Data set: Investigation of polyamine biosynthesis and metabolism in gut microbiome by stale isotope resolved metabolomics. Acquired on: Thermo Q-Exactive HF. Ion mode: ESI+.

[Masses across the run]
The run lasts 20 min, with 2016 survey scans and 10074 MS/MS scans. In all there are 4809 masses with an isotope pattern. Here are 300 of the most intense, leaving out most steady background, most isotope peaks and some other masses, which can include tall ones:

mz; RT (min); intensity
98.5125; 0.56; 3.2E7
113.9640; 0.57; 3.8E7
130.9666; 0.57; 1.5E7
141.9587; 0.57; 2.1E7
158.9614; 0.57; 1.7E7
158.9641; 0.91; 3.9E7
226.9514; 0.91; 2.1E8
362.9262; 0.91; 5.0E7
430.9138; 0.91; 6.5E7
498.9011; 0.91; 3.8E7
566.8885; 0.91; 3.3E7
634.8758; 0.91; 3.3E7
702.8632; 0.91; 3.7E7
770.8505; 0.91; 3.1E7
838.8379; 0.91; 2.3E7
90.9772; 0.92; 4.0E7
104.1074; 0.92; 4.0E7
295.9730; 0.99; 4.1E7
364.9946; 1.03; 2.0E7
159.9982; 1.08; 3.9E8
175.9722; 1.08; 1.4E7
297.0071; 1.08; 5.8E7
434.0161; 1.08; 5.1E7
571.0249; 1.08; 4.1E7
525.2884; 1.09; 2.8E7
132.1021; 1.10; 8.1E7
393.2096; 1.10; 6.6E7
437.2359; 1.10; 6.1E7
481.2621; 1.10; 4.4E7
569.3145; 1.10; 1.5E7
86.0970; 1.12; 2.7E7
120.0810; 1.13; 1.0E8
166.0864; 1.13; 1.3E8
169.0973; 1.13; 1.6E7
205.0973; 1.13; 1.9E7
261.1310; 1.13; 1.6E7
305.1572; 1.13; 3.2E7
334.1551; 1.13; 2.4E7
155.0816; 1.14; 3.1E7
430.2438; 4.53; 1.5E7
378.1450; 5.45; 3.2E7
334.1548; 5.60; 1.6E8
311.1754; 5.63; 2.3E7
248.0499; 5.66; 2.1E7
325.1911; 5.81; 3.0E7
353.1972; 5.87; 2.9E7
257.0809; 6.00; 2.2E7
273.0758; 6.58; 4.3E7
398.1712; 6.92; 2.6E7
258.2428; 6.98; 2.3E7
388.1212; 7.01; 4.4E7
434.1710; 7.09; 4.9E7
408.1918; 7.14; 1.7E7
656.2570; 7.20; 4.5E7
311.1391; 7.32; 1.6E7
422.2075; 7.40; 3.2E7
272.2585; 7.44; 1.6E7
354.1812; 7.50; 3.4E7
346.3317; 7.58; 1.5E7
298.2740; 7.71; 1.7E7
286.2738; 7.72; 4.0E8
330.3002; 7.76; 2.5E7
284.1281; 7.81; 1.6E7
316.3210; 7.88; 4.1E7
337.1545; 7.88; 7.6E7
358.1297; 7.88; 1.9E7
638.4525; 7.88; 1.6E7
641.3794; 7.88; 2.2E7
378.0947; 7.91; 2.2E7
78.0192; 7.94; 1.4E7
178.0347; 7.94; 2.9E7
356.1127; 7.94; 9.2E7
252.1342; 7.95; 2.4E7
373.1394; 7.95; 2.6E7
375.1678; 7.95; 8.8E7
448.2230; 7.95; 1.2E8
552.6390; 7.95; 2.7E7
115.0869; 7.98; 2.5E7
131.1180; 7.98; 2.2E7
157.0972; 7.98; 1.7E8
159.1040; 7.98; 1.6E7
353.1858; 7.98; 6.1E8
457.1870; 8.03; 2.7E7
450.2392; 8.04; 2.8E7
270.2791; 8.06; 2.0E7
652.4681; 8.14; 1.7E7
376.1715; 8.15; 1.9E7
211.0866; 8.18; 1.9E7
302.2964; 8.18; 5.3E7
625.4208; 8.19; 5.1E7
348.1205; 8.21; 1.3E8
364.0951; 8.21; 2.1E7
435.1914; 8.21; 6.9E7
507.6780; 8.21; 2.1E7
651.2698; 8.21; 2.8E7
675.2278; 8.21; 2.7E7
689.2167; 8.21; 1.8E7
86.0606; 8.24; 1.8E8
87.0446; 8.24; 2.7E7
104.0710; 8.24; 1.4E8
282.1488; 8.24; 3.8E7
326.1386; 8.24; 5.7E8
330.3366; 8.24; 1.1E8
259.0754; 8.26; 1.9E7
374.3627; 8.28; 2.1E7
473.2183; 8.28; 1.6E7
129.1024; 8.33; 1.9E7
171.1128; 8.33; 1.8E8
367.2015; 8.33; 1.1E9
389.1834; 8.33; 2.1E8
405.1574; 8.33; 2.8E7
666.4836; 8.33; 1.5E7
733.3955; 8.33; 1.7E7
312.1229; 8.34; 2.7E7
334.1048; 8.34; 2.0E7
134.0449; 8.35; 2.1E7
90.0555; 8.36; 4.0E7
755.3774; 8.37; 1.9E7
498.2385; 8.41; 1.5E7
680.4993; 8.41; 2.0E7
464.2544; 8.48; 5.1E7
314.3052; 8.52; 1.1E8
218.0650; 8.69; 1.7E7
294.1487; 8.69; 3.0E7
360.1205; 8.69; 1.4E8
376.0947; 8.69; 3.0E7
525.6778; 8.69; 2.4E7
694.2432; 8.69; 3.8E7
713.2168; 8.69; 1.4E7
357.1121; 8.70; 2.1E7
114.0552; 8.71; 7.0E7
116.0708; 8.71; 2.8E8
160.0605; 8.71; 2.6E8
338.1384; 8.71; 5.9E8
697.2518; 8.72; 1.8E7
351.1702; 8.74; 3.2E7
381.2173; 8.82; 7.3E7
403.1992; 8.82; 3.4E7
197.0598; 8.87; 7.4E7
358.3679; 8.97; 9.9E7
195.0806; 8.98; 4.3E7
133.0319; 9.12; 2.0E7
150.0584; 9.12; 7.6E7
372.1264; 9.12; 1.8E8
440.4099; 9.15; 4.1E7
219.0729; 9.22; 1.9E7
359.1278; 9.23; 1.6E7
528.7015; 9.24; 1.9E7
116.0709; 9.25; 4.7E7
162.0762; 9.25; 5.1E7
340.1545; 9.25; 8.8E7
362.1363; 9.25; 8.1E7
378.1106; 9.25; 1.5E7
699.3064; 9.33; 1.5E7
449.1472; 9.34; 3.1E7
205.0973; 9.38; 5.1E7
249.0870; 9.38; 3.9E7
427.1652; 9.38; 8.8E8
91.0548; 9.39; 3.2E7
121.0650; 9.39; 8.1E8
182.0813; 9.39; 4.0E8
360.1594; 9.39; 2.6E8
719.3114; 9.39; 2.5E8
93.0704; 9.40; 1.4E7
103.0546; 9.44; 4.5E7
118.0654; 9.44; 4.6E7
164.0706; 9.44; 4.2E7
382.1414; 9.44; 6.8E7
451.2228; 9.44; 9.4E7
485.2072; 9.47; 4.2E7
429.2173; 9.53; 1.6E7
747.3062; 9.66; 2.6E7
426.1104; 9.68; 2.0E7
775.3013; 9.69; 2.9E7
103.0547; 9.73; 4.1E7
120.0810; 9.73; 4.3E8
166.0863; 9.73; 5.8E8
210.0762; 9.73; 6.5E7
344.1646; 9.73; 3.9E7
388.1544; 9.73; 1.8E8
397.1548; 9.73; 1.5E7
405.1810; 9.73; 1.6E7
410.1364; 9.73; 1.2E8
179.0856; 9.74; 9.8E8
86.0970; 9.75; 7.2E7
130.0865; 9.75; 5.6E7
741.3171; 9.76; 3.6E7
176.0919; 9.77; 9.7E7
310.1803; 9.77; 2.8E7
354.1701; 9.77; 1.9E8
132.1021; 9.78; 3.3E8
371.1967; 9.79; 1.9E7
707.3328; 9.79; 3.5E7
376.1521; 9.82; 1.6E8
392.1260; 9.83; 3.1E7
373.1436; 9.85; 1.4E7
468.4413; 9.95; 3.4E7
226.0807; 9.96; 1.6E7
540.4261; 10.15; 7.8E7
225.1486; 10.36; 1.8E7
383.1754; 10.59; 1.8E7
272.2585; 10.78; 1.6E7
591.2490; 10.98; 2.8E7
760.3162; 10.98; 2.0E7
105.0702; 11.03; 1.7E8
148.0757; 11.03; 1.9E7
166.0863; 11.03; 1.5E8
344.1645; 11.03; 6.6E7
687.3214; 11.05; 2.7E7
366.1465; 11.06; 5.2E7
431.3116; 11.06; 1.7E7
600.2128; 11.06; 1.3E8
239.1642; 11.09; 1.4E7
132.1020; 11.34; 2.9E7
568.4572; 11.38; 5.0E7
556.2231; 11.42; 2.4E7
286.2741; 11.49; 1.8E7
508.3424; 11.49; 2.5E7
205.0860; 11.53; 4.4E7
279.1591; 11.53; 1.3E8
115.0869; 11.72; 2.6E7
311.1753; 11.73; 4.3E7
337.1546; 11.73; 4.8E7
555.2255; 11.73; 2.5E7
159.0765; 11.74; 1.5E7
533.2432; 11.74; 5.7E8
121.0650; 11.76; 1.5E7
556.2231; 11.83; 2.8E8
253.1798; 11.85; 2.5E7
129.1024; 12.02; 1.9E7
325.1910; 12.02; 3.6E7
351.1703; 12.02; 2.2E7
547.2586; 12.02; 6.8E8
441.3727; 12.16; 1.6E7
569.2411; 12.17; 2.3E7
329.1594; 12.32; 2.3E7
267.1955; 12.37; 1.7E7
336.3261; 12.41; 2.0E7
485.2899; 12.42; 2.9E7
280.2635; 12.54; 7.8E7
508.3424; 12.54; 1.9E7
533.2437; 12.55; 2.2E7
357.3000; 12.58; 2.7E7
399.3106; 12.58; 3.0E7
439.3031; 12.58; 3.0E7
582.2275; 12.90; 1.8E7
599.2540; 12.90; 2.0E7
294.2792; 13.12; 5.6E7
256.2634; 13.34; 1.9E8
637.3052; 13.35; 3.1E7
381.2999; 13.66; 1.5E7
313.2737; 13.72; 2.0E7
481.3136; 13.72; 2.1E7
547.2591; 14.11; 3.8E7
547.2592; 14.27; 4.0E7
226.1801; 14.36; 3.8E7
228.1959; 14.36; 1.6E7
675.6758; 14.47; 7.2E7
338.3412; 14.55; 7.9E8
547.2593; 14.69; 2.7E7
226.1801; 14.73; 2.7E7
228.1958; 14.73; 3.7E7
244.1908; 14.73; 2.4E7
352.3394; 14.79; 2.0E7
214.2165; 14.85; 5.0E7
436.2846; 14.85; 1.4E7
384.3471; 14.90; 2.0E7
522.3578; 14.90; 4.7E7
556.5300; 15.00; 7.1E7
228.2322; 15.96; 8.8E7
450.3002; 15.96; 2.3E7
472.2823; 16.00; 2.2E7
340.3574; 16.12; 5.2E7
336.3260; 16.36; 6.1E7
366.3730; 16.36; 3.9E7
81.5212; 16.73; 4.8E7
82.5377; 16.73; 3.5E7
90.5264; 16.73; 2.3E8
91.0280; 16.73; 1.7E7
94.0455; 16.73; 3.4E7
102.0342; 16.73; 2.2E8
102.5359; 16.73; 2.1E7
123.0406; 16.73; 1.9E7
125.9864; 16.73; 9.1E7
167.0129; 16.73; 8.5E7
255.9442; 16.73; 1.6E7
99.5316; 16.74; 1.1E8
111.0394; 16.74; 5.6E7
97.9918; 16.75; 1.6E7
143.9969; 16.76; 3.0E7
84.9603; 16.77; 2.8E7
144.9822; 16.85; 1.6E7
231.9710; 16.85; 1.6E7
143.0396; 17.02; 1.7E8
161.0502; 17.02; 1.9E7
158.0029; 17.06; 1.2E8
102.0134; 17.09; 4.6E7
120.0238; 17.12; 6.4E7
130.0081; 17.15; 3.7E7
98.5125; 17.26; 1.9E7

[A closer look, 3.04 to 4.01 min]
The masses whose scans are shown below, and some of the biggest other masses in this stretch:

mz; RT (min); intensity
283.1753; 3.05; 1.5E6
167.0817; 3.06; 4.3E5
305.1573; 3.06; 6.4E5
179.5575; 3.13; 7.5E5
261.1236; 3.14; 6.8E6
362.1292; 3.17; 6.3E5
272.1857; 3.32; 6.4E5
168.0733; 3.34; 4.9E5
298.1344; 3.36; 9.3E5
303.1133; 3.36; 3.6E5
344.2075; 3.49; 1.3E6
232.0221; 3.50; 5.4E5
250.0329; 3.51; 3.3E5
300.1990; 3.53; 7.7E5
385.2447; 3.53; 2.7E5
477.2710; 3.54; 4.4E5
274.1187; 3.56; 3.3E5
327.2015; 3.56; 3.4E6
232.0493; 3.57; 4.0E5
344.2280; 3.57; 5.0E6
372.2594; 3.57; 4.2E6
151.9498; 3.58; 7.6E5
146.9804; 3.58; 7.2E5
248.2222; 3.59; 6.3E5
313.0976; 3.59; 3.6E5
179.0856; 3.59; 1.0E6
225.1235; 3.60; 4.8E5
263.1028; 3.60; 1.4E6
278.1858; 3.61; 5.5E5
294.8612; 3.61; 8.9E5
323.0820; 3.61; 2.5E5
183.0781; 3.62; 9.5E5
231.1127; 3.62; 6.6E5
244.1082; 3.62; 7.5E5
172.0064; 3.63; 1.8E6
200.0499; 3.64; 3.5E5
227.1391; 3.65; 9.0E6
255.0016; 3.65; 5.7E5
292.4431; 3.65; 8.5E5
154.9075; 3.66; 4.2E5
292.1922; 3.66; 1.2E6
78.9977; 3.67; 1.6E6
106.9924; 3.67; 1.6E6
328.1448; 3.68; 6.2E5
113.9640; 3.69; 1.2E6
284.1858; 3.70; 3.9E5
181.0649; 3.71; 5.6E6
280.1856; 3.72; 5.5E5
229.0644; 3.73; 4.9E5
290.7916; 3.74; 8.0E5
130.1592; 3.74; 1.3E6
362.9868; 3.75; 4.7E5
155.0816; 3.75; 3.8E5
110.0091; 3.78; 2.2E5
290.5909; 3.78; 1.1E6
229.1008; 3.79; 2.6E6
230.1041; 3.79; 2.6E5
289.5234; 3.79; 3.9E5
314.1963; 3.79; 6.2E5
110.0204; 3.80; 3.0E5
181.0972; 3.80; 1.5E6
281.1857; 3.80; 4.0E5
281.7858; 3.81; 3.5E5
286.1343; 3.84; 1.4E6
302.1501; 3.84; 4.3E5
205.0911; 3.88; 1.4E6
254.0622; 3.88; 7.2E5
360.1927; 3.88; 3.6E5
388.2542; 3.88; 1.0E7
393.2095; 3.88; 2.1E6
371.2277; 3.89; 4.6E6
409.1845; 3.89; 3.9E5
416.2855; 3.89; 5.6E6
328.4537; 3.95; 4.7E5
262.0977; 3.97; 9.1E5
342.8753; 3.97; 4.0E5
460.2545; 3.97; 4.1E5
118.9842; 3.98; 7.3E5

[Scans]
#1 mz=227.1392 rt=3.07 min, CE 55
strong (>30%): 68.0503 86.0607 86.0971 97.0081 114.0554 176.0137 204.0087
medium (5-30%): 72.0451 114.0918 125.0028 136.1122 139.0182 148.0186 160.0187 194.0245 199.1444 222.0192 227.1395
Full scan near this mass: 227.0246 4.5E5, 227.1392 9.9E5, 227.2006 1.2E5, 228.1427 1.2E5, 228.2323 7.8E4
Composition C11H19N2O3+; not identified further. Confidence 0.99. Class: Carboxylic acids and derivatives.
Chance of each structure for C11H18N2O3 [M+H]+: 0.32 cyclo(L-Leu-L-4-Hyp), CC(C)CC1NC(=O)C2CC(O)CN2C1=O; 0.06 cyclo(2-Hydroxy-Pro-Leu), CC(C)CC1NC(=O)C2(O)CCCN2C1=O; 0.62 other
Fragment ions: m/z 68.0503 C4H6N+; m/z 72.0451 C3H6NO+; m/z 86.0607 C4H8NO+; m/z 86.0971 C5H12N+; m/z 114.0554 C5H8NO2+; m/z 114.0918 C6H12NO+; m/z 136.1122 C9H14N+ loss of C2H5NO3; m/z 199.1444 C10H19N2O2+ loss of CO; m/z 227.1395 precursor

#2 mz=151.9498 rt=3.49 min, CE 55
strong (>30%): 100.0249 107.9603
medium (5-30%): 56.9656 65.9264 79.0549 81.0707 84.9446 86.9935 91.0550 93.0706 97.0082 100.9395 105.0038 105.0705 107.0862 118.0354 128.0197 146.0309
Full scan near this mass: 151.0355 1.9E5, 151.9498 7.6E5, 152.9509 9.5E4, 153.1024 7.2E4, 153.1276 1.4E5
Neutral losses: CO2 to 107.9603. No confident formula. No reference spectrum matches.

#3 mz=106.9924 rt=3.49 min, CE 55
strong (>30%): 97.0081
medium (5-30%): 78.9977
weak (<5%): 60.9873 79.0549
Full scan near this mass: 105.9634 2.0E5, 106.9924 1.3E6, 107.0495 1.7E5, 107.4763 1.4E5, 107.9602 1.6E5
Reads as aluminium adduct ion (AlCH4O4+). Confidence 0.80.

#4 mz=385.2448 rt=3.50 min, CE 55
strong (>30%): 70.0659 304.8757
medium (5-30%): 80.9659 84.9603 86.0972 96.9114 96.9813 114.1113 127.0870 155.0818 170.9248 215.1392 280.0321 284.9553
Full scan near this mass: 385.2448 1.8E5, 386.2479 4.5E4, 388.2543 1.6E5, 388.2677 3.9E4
Tentative composition C18H33N4O5+. This spectrum alone may not be enough to confirm it. Confidence 0.84.
Fragment ions: m/z 70.0659 C4H8N+; m/z 86.0972 C5H12N+; m/z 127.0870 C6H11N2O+; m/z 155.0818 C7H11N2O2+; m/z 215.1392 C10H19N2O3+

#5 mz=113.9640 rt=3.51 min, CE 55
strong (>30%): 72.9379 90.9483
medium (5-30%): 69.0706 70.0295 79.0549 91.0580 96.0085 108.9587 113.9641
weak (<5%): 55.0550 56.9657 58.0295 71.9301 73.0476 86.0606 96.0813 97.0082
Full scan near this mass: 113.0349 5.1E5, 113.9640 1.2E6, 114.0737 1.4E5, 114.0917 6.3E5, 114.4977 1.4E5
Reads as iron adduct ion (FeC2H4NO+). Confidence 0.97.

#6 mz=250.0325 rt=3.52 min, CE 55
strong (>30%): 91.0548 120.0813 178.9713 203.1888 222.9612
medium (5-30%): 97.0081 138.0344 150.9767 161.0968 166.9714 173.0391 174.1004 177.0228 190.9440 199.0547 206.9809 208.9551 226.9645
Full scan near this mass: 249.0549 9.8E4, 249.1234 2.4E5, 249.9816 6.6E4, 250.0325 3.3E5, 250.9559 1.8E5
No confident formula. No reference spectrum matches.

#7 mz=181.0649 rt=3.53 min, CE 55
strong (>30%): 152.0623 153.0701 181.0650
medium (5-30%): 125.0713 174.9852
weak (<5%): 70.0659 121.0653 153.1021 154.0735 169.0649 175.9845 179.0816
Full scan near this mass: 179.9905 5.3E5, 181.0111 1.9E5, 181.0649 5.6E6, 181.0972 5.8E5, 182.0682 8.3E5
Ion C13H9O+, likely [M+H]+ of C13H8O; structure open. Confidence 0.82.
Chance of each structure for C13H8O [M+H]+: 0.43 Fluorenone, O=C1c2ccccc2-c2ccccc21; 0.06 Phenalen-1-one, O=C1C=Cc2cccc3cccc1c23; 0.51 other
Fragment ions: m/z 152.0623 C12H8+•; m/z 153.0701 C12H9+ loss of CO; m/z 181.0650 precursor

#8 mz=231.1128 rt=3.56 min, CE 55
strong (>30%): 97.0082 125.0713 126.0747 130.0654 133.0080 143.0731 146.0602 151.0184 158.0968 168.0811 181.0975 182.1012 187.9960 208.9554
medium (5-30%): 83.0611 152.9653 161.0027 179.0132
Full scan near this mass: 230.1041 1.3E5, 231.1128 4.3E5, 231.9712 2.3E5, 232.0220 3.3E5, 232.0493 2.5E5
Tentative composition C13H15N2O2+. This spectrum alone may not be enough to confirm it.

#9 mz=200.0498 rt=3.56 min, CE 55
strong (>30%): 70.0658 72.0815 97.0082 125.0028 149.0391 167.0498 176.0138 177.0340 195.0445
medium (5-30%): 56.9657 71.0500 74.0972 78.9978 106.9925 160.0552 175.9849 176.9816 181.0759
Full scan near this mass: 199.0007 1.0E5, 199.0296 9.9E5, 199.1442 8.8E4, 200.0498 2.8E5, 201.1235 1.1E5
Low-mass fragments fit 72.0815 C4H10N+, 71.0500 C4H7O+, 70.0658 C4H8N+. No confident formula. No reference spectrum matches.

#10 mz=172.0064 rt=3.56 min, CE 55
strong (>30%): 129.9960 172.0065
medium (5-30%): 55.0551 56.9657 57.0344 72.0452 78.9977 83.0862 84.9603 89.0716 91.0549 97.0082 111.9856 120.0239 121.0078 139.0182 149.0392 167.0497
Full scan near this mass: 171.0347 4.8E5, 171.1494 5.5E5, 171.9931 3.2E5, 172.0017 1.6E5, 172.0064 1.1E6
Neutral losses: C2H2O to 129.9960. No confident formula. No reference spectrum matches. The spectrum may be mixed.

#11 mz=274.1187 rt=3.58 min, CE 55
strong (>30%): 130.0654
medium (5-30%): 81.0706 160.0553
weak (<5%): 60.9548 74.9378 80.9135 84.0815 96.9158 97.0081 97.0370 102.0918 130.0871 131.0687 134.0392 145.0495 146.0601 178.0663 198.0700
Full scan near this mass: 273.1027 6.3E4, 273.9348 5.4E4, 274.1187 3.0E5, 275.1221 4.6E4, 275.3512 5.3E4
Ion C14H16N3O3+, likely [M+H]+ of C14H15N3O3; structure open. Confidence 0.70.
Fragment ions: m/z 81.0706 C6H9+; m/z 130.0654 C9H8N+; m/z 146.0601 C9H8NO+

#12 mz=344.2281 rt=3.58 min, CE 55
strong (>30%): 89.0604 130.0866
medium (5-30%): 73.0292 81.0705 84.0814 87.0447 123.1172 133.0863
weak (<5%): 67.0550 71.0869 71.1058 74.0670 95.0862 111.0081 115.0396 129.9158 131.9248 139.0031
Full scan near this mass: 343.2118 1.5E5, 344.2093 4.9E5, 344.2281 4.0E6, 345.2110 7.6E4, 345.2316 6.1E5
Composition C14H34NO8+; not identified further. Confidence 0.98. Class: Organooxygen compounds. A better scan would help confirm this.
Fragment ions: m/z 67.0550 C5H7+; m/z 73.0292 C3H5O2+; m/z 81.0705 C6H9+; m/z 87.0447 C4H7O2+; m/z 89.0604 C4H9O2+; m/z 95.0862 C7H11+; m/z 115.0396 C5H7O3+; m/z 123.1172 C9H15+; m/z 133.0863 C6H13O3+

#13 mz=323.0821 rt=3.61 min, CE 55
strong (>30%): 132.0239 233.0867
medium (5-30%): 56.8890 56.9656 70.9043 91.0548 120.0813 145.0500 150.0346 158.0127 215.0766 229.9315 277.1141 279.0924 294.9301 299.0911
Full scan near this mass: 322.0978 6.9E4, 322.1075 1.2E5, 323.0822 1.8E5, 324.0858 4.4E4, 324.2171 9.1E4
Neutral losses: CO2 to 279.0924. Low-mass fragments fit 120.0813 C8H10N+, 91.0548 C7H7+. No confident formula. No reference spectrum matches.

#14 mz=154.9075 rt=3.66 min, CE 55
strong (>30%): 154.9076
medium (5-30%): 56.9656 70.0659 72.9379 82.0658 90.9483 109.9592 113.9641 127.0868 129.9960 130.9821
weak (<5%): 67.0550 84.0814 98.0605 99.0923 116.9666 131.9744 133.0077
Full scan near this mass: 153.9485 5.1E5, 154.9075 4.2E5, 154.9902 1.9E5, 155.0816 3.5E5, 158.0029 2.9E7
No confident formula. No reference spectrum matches. The spectrum may be mixed.

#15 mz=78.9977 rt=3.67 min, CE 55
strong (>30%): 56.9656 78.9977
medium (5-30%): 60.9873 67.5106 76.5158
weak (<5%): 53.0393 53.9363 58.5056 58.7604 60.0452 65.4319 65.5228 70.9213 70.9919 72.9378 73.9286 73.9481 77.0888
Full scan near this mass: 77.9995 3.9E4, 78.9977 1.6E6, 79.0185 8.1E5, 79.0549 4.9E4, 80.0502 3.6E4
Likely inorganic or metal-containing ion. Confidence 0.80.

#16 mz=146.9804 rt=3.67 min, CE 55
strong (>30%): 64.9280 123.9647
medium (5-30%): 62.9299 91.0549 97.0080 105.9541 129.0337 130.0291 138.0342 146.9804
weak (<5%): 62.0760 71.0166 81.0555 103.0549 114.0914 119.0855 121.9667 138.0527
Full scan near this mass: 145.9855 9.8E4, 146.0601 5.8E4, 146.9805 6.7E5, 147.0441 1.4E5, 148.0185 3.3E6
Likely inorganic or metal-containing ion. Confidence 0.80.

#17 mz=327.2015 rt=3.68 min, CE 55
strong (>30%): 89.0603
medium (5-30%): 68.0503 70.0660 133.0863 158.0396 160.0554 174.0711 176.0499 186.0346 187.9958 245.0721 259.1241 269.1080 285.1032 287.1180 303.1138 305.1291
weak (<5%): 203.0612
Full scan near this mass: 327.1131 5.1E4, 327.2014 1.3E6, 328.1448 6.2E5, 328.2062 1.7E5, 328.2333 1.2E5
Low-mass fragments fit 133.0863 C6H13O3+, 89.0603 C4H9O2+, 70.0660 C4H8N+, 68.0503 C4H6N+. No confident formula. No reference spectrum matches.

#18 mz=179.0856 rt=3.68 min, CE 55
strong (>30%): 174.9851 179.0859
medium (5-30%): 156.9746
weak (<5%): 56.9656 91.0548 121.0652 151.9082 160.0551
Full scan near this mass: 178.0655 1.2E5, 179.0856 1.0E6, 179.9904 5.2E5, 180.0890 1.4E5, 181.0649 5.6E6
Tentative composition C14H11+. Possibly formed in the source.

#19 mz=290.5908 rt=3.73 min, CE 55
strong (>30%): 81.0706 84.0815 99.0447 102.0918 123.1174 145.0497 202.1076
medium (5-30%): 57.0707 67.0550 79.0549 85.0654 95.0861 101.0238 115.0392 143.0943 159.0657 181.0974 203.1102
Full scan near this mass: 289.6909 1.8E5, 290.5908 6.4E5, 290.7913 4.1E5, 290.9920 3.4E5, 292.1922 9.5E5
Low-mass fragments fit 85.0654 C5H9O+, 84.0815 C5H10N+, 81.0706 C6H9+, 79.0549 C6H7+, 67.0550 C5H7+. No confident formula. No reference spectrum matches. The spectrum may be mixed.

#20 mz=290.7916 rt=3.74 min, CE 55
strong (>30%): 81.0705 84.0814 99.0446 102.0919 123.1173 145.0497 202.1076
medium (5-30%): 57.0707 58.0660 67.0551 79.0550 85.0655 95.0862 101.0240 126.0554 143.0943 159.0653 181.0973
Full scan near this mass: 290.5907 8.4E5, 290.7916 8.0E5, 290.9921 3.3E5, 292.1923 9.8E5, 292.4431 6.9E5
Low-mass fragments fit 85.0655 C5H9O+, 84.0814 C5H10N+, 81.0705 C6H9+, 79.0550 C6H7+, 67.0551 C5H7+. No confident formula. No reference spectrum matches. The spectrum may be mixed.

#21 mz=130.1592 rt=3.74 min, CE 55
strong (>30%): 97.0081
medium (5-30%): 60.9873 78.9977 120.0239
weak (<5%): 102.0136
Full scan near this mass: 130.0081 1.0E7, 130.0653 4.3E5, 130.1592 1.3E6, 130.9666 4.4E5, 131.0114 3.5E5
Tentative composition C8H20N+. Much of the strong signal is not assigned to this ion. The spectrum may be mixed.

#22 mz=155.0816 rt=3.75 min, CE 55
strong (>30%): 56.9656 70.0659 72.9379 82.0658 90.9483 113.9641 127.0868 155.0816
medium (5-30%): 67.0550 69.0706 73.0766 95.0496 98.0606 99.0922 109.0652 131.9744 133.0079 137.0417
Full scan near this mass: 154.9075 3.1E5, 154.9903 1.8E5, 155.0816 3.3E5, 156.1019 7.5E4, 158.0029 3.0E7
Likely Cyclo-prolylglycine, O=C1NCC(=O)N2CCCC12 or a close isomer (C7H10N2O2, [M+H]+). The spectrum may be mixed.

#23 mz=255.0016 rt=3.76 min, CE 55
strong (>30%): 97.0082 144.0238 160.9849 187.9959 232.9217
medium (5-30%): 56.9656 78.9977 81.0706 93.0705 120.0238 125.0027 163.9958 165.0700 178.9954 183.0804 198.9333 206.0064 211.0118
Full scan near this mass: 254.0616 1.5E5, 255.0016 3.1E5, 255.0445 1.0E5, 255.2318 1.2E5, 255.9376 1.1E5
Neutral losses: CO2 to 211.0118. No confident formula. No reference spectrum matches.

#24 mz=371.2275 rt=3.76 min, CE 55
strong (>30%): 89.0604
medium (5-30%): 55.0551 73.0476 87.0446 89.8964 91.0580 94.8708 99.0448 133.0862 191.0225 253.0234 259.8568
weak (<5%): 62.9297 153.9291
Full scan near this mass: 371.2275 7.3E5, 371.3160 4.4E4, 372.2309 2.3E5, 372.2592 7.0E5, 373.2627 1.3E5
Likely Octaethylene glycol, OCCOCCOCCOCCOCCOCCOCCOCCO (C16H34O9, [M+H]+). Confidence 0.75. Class: Organooxygen compounds. A better scan would help confirm this.
Chance of each structure for C16H34O9 [M+H]+: 0.75 Octaethylene glycol, OCCOCCOCCOCCOCCOCCOCCOCCO; 0.25 other
Fragment ions: m/z 55.0551 C4H7+; m/z 87.0446 C4H7O2+; m/z 89.0604 C4H9O2+ from *CCOCCO; m/z 99.0448 C5H7O2+; m/z 133.0862 C6H13O3+ from *CCOCCOCCO

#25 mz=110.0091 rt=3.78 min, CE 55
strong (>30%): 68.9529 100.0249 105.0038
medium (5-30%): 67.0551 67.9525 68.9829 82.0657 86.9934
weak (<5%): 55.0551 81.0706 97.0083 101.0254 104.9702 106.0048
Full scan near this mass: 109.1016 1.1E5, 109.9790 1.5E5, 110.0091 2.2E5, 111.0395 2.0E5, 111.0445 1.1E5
No confident formula. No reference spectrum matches. The spectrum may be mixed.

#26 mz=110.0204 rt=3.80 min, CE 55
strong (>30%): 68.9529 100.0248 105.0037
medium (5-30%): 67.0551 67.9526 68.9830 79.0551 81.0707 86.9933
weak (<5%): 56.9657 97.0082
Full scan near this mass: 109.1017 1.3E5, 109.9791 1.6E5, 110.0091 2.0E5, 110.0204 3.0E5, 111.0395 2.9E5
No confident formula. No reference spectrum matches. The spectrum may be mixed.

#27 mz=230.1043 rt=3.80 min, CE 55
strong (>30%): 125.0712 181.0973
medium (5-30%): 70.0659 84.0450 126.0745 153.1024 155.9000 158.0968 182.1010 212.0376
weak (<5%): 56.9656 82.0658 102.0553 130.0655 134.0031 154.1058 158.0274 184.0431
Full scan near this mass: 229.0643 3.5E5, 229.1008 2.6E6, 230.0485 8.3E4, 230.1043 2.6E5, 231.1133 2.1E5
Tentatively cyclo(methionylpropyl), CSCCC1NC(=O)C2CCCN2C1=O or a related isomer (C10H16N2O2S, [M+H]+). What was isolated is the M+1 isotope of that ion. Confidence 0.55.

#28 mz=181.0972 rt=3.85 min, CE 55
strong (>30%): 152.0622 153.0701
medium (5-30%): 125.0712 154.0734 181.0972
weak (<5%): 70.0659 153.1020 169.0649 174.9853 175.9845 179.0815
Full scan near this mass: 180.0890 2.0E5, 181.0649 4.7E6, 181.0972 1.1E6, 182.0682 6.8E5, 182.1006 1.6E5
Composition C9H13N2O2+; not identified further. Possibly formed in the source. Much of the strong signal is not assigned to this ion. The spectrum may be mixed.

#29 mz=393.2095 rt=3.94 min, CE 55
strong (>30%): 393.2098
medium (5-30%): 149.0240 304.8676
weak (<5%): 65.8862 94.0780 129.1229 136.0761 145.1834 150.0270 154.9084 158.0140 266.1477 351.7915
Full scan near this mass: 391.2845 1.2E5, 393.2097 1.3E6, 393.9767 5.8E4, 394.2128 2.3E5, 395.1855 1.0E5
Elutes with scan 24, and together they fit one molecule, C16H34O9, as [M+H]+ there and [M+Na]+ here. The ion is then C16H34NaO9+.

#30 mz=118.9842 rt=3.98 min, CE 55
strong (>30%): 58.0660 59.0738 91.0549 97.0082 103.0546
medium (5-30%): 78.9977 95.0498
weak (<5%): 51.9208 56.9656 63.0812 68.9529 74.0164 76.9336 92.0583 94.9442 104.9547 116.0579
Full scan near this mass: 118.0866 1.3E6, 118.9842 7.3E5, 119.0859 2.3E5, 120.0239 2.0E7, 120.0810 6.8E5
No confident formula. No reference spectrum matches.

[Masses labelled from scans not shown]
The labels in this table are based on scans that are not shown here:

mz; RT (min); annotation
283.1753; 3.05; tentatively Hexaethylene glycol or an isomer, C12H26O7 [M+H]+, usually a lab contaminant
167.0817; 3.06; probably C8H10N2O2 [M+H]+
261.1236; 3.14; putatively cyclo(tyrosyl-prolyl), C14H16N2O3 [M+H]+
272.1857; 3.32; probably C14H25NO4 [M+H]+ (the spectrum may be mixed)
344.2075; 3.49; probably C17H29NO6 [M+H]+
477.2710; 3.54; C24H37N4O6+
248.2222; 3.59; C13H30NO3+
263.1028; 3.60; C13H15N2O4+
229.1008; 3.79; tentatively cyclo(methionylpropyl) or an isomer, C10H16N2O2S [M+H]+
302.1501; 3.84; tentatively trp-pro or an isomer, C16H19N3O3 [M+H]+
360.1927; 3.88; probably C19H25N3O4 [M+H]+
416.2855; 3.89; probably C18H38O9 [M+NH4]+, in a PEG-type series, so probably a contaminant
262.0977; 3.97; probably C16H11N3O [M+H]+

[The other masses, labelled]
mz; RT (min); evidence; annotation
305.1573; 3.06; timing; probably [M+Na]+ of the molecule that gives 283.1753 (tentatively Hexaethylene glycol or an isomer), usually a lab contaminant
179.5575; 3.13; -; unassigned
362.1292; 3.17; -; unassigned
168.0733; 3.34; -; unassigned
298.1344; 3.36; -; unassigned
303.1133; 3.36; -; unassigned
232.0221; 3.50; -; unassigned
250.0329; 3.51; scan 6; unassigned
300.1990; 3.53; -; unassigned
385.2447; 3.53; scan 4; tentatively C18H33N4O5+
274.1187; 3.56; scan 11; probably C14H15N3O3 [M+H]+
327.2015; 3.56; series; likely an ethoxylated polymer, one of a series 44.026 Da apart in neutral mass
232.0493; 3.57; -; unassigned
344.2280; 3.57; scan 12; probably C14H34NO8+
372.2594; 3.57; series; likely an ethoxylated polymer, one of a series 44.026 Da apart in neutral mass
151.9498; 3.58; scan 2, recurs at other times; unassigned (perhaps background, or a peak's tail)
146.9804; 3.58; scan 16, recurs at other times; probably an inorganic or metal-containing ion (perhaps background, or a peak's tail)
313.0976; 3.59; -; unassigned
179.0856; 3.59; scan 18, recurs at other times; tentatively C14H11+ (perhaps background, or a peak's tail)
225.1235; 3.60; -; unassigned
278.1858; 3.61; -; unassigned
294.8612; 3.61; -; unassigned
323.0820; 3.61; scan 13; unassigned
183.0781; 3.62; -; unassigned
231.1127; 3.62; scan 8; tentatively C13H15N2O2+
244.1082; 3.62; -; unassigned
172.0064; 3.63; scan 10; unassigned
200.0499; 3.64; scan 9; unassigned
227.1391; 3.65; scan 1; C11H19N2O3+
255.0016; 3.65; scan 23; unassigned
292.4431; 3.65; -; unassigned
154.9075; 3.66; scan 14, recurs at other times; unassigned (perhaps background, or a peak's tail)
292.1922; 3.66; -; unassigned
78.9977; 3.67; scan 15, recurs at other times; probably an inorganic or metal-containing ion (perhaps background, or a peak's tail)
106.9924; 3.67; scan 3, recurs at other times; probably an aluminium adduct ion (perhaps background, or a peak's tail)
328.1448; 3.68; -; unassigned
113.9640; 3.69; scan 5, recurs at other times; probably an iron adduct ion (perhaps background, or a peak's tail)
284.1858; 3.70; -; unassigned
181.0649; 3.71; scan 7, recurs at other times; probably C13H8O [M+H]+ (perhaps background, or a peak's tail)
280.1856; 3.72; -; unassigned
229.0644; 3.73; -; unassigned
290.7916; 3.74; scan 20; unassigned
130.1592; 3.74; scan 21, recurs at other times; tentatively C8H20N+ (the spectrum may be mixed) (perhaps background, or a peak's tail)
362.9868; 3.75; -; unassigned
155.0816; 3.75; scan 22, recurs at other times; likely Cyclo-prolylglycine or an isomer, C7H10N2O2 [M+H]+ (the spectrum may be mixed) (perhaps background, or a peak's tail)
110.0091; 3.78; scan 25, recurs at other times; unassigned (perhaps background, or a peak's tail)
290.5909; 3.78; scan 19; unassigned
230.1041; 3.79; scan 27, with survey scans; probably an isotope peak of 229.1008
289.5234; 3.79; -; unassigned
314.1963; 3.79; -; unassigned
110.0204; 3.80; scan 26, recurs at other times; unassigned (perhaps background, or a peak's tail)
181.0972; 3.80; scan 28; probably C9H13N2O2+ (the spectrum may be mixed)
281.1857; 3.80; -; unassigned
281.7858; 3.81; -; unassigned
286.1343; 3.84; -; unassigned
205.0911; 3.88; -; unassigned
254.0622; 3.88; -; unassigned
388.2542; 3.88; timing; probably [M+NH4]+ of the molecule that gives 371.2277 (likely Octaethylene glycol), usually a lab contaminant
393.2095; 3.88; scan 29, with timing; probably [M+Na]+ of the molecule that gives 371.2277 (likely Octaethylene glycol), usually a lab contaminant
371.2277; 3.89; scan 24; likely Octaethylene glycol, C16H34O9 [M+H]+, usually a lab contaminant
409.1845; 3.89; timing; probably [M+K]+ of the molecule that gives 371.2277 (likely Octaethylene glycol), usually a lab contaminant
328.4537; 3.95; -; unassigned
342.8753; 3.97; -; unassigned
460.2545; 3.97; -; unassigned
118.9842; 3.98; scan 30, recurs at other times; unassigned (perhaps background, or a peak's tail)

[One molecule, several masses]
- At 3.05 min, 2 masses probably come from one molecule, tentatively Hexaethylene glycol or an isomer (C12H26O7), usually a lab contaminant: 283.1753 [M+H]+ and 305.1573 [M+Na]+.
- At 3.89 min, 4 masses probably come from one molecule, likely Octaethylene glycol (C16H34O9), usually a lab contaminant: 371.2277 [M+H]+, 393.2095 [M+Na]+, 388.2542 [M+NH4]+ and 409.1845 [M+K]+.